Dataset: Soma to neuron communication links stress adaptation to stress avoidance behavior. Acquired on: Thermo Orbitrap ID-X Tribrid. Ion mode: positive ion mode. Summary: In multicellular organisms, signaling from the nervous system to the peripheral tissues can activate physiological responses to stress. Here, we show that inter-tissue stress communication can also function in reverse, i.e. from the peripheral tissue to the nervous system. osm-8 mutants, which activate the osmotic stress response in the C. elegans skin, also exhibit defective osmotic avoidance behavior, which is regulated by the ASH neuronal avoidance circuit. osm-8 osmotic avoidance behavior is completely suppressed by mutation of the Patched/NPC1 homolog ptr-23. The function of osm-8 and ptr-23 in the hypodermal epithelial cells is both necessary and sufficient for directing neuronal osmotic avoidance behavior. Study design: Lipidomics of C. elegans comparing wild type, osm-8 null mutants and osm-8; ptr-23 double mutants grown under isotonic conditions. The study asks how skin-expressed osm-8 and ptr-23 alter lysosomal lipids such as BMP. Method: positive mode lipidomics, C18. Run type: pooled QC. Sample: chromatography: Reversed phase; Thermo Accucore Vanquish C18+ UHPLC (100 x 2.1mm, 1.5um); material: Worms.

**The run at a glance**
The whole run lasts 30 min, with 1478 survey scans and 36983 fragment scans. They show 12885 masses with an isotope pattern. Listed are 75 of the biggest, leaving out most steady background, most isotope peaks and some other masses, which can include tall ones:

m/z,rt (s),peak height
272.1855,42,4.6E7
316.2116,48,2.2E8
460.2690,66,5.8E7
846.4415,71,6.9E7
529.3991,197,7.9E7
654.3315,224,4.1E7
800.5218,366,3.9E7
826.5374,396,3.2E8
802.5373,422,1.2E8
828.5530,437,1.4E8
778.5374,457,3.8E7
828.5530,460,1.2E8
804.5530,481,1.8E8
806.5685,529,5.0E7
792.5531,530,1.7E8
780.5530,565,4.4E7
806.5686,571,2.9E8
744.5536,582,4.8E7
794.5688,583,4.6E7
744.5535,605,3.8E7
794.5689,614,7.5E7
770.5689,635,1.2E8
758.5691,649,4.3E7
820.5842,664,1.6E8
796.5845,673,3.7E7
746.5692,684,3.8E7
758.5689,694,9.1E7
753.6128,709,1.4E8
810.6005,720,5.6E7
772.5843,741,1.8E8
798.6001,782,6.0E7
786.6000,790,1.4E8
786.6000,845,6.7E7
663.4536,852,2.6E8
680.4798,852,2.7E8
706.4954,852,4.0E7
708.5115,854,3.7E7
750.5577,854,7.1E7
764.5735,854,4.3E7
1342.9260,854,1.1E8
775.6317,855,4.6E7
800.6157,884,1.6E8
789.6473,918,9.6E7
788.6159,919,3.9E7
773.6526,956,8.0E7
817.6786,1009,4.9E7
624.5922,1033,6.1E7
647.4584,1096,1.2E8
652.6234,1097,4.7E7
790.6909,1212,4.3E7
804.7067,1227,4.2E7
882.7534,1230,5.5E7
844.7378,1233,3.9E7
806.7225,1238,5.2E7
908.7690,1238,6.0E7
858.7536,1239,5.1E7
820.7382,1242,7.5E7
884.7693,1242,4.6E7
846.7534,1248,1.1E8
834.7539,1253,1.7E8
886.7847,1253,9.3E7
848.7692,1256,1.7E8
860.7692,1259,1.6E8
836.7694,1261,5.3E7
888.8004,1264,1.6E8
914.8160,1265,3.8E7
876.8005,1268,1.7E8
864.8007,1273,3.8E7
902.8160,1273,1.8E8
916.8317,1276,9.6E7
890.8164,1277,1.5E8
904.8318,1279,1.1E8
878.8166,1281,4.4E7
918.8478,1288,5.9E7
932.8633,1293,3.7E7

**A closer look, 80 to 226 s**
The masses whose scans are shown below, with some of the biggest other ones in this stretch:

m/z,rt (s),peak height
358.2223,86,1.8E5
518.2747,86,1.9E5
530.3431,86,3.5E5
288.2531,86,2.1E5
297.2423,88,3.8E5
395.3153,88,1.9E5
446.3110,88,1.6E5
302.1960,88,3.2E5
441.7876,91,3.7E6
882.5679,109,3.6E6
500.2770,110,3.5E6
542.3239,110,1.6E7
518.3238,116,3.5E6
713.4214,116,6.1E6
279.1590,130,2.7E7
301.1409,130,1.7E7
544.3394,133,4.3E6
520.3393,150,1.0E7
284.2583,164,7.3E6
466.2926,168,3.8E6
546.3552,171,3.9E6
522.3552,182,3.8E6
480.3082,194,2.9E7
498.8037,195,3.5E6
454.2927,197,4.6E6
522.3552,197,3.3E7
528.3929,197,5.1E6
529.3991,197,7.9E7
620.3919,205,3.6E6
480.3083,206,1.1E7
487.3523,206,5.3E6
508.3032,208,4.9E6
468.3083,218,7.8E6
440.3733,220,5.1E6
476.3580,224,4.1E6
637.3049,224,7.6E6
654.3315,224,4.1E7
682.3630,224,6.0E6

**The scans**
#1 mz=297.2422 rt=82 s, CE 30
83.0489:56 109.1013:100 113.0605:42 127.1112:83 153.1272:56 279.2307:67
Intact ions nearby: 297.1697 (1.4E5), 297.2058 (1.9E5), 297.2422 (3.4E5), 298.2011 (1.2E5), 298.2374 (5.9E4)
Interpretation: The ion is C18H33O3+. Estimated probability 0.99.
Fragment ions:
- 83.0489 C5H7O+
- 109.1013 C8H13+
- 127.1112 C8H15O+
- 153.1272 C10H17O+
- 279.2307 C18H31O2+ loss of H2O

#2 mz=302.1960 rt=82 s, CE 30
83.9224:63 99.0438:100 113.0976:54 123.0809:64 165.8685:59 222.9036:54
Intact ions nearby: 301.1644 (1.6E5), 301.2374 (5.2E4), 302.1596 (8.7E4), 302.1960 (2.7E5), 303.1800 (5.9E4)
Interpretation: Best ion formula, uncertain: C15H28NO5+. Much of the strong signal is not assigned to this ion.

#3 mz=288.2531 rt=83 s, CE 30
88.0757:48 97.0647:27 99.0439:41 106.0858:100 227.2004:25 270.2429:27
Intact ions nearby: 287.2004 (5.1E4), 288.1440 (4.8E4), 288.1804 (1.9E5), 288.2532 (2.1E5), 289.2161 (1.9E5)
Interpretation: [M+H]+ of C16H33NO3: Lauryl diethanolamide, CCCCCCCCCCCC(=O)N(CCO)CCO, or an isomer much like it. Estimated probability 0.95.
Possible structures for C16H33NO3 [M+H]+ (probability):
- Lauryl diethanolamide, CCCCCCCCCCCC(=O)N(CCO)CCO, p=0.15
- something else, p=0.85
Fragment ions:
- 88.0757 C4H10NO+
- 97.0647 C6H9O+
- 99.0439 C5H7O2+
- 106.0858 C4H12NO2+
- 227.2004 C14H27O2+ loss of C2H7NO
- 270.2429 C16H32NO2+ loss of H2O

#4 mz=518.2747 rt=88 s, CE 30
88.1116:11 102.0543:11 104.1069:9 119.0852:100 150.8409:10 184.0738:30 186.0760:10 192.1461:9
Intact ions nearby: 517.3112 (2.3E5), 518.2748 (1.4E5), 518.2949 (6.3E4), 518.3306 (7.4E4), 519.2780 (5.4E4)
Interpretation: Fragments with one fitting formula: 119.0852 C9H11+, 104.1069 C5H14NO+, 102.0543 C4H8NO2+, 88.1116 C5H14N+. The spectrum may be mixed.

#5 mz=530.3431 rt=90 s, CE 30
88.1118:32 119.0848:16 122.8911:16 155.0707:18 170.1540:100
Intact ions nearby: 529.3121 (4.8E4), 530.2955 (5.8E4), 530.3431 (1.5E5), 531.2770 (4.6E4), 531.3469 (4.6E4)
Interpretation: Fragments with one fitting formula: 170.1540 C10H20NO+, 88.1118 C5H14N+. The spectrum may be mixed.

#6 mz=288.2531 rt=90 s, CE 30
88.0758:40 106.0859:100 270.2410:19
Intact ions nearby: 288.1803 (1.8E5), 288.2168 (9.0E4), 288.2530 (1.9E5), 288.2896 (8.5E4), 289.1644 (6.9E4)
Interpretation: [M+H]+ of C16H33NO3: Lauryl diethanolamide, CCCCCCCCCCCC(=O)N(CCO)CCO, or an isomer much like it. Estimated probability 0.98.
Possible structures for C16H33NO3 [M+H]+ (probability):
- Lauryl diethanolamide, CCCCCCCCCCCC(=O)N(CCO)CCO, p=0.16
- something else, p=0.84
Fragment ions:
- 88.0758 C4H10NO+
- 106.0859 C4H12NO2+

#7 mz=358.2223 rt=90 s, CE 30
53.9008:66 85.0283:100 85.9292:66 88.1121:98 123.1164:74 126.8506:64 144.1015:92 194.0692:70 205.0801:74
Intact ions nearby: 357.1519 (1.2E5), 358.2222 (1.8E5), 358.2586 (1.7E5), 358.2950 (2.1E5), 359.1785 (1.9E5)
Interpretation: Best ion formula, uncertain: C18H32NO6+. This scan alone may not settle the call. Estimated probability 0.83. The spectrum may be mixed.
Fragment ions:
- 85.0283 C4H5O2+
- 88.1121 C5H14N+
- 123.1164 C9H15+
- 144.1015 C7H14NO2+

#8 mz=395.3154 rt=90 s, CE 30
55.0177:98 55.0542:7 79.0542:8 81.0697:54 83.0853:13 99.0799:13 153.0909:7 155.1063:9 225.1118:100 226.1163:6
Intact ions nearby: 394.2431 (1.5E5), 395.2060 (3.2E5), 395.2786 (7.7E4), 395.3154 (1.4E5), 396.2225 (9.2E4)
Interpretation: Best ion formula, uncertain: C24H43O4+. Estimated probability 0.58. The spectrum may be mixed.
Fragment ions:
- 55.0177 C3H3O+
- 55.0542 C4H7+
- 79.0542 C6H7+
- 81.0697 C6H9+
- 83.0853 C6H11+
- 99.0799 C6H11O+
- 153.0909 C9H13O2+
- 155.1063 C9H15O2+
- 225.1118 C12H17O4+

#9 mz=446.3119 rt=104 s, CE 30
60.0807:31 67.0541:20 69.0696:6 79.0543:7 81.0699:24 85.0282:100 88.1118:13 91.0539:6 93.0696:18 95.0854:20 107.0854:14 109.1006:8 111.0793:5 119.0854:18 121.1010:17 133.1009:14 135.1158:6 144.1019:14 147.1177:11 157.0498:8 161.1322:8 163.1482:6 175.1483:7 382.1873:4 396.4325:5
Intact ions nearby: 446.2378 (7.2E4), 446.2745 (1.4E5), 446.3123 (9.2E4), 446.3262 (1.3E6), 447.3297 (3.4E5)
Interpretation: Tentatively the lipid CAR 16:1;O3 (C23H43NO7, [M+H]+). Estimated probability 0.83. The spectrum may be mixed.
Fragment ions:
- 60.0807 C3H10N+
- 67.0541 C5H7+
- 69.0696 C5H9+
- 79.0543 C6H7+
- 81.0699 C6H9+
- 85.0282 C4H5O2+
- 88.1118 C5H14N+
- 91.0539 C7H7+
- 93.0696 C7H9+
- 95.0854 C7H11+
- 107.0854 C8H11+
- 109.1006 C8H13+
- 111.0793 C7H11O+
- 119.0854 C9H11+
- 121.1010 C9H13+
- 133.1009 C10H13+
- 135.1158 C10H15+
- 144.1019 C7H14NO2+
- 157.0498 C7H9O4+
- 161.1322 C12H17+
- 163.1482 C12H19+
- 175.1483 C13H19+

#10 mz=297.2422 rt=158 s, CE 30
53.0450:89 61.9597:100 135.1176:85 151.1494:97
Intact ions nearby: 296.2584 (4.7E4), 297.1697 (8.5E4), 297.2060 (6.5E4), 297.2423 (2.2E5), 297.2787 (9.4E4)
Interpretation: The ion is C18H33O3+. This scan alone may not settle the call. The spectrum may be mixed.

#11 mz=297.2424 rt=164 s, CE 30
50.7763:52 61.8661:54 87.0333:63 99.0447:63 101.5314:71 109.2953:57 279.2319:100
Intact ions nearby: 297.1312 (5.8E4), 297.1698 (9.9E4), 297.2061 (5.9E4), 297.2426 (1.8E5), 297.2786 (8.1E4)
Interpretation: Ion C18H33O3+, likely [M+H]+ of C18H32O3; structure open. Much of the strong signal is not assigned to this ion. The spectrum may be mixed.

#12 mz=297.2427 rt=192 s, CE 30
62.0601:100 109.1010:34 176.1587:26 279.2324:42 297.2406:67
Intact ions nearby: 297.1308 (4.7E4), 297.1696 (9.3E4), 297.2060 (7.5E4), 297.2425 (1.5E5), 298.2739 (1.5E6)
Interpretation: Best ion formula, uncertain: C18H33O3+. This scan alone may not settle the call. The spectrum may be mixed.

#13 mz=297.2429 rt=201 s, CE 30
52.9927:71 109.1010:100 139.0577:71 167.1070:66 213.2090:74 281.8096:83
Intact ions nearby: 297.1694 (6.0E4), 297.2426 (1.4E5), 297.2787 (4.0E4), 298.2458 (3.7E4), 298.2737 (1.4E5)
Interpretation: The ion is C18H33O3+. This scan alone may not settle the call. Much of the strong signal is not assigned to this ion. The spectrum may be mixed.

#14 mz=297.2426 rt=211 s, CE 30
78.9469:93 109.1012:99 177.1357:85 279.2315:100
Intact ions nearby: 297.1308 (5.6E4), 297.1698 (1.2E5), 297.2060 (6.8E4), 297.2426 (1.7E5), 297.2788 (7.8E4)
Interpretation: Best ion formula, uncertain: C18H33O3+. Estimated probability 0.89. The spectrum may be mixed.
Fragment ions:
- 109.1012 C8H13+
- 279.2315 C18H31O2+ loss of H2O

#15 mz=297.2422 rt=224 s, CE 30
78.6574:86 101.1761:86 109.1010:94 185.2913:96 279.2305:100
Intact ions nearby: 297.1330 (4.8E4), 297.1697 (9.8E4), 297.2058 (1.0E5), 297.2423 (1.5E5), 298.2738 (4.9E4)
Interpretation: The ion is C18H33O3+. This scan alone may not settle the call. Much of the strong signal is not assigned to this ion. The spectrum may be mixed.

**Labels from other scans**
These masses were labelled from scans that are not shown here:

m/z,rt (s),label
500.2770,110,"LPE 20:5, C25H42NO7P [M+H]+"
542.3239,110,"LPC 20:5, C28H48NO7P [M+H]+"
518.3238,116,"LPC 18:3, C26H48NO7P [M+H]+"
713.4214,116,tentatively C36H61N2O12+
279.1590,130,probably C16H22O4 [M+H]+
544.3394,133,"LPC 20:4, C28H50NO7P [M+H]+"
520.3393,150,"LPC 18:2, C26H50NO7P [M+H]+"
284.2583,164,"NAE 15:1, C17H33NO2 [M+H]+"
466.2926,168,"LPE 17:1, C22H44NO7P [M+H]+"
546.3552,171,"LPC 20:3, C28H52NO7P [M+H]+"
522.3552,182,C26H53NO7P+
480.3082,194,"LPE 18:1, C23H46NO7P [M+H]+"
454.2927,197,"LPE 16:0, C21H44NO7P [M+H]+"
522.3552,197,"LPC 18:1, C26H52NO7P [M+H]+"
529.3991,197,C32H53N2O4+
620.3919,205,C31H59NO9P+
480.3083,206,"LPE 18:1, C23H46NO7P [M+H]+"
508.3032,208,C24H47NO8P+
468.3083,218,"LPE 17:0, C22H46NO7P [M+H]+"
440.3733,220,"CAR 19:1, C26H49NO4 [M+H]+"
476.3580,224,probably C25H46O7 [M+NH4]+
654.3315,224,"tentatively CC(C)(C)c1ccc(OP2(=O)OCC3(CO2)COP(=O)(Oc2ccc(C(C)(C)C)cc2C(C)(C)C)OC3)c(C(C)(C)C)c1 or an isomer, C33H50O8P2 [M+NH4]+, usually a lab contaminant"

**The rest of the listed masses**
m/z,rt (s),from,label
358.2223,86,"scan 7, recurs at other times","tentatively C18H32NO6+ (the spectrum may be mixed) (perhaps background, or a peak's tail)"
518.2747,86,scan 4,not assigned
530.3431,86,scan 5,not assigned
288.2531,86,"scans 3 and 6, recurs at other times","Lauryl diethanolamide or an isomer, C16H33NO3 [M+H]+, usually a lab contaminant (perhaps background, or a peak's tail)"
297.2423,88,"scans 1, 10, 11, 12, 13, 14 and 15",probably C18H32O3 [M+H]+ (the spectrum may be mixed)
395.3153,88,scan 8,tentatively C24H43O4+ (the spectrum may be mixed)
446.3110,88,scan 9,"tentatively CAR 16:1;O3, C23H43NO7 [M+H]+ (the spectrum may be mixed)"
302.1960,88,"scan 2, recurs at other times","tentatively C15H28NO5+ (the spectrum may be mixed) (perhaps background, or a peak's tail)"
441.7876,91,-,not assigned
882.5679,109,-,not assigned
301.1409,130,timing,probably [M+Na]+ of the molecule that gives 279.1590 (C16H22O4)
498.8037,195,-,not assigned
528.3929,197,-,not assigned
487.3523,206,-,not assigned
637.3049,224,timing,"probably [M+H]+ of the molecule that gives 654.3315 (C33H50O8P2), usually a lab contaminant"
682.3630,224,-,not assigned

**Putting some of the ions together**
- At 130 s, 2 masses probably come from one molecule, C16H22O4: 279.1590 [M+H]+ and 301.1409 [M+Na]+.
- At 224 s, 2 masses probably come from one molecule, tentatively CC(C)(C)c1ccc(OP2(=O)OCC3(CO2)COP(=O)(Oc2ccc(C(C)(C)C)cc2C(C)(C)C)OC3)c(C(C)(C)C)c1 or an isomer (C33H50O8P2), usually a lab contaminant: 654.3315 [M+NH4]+ and 637.3049 [M+H]+.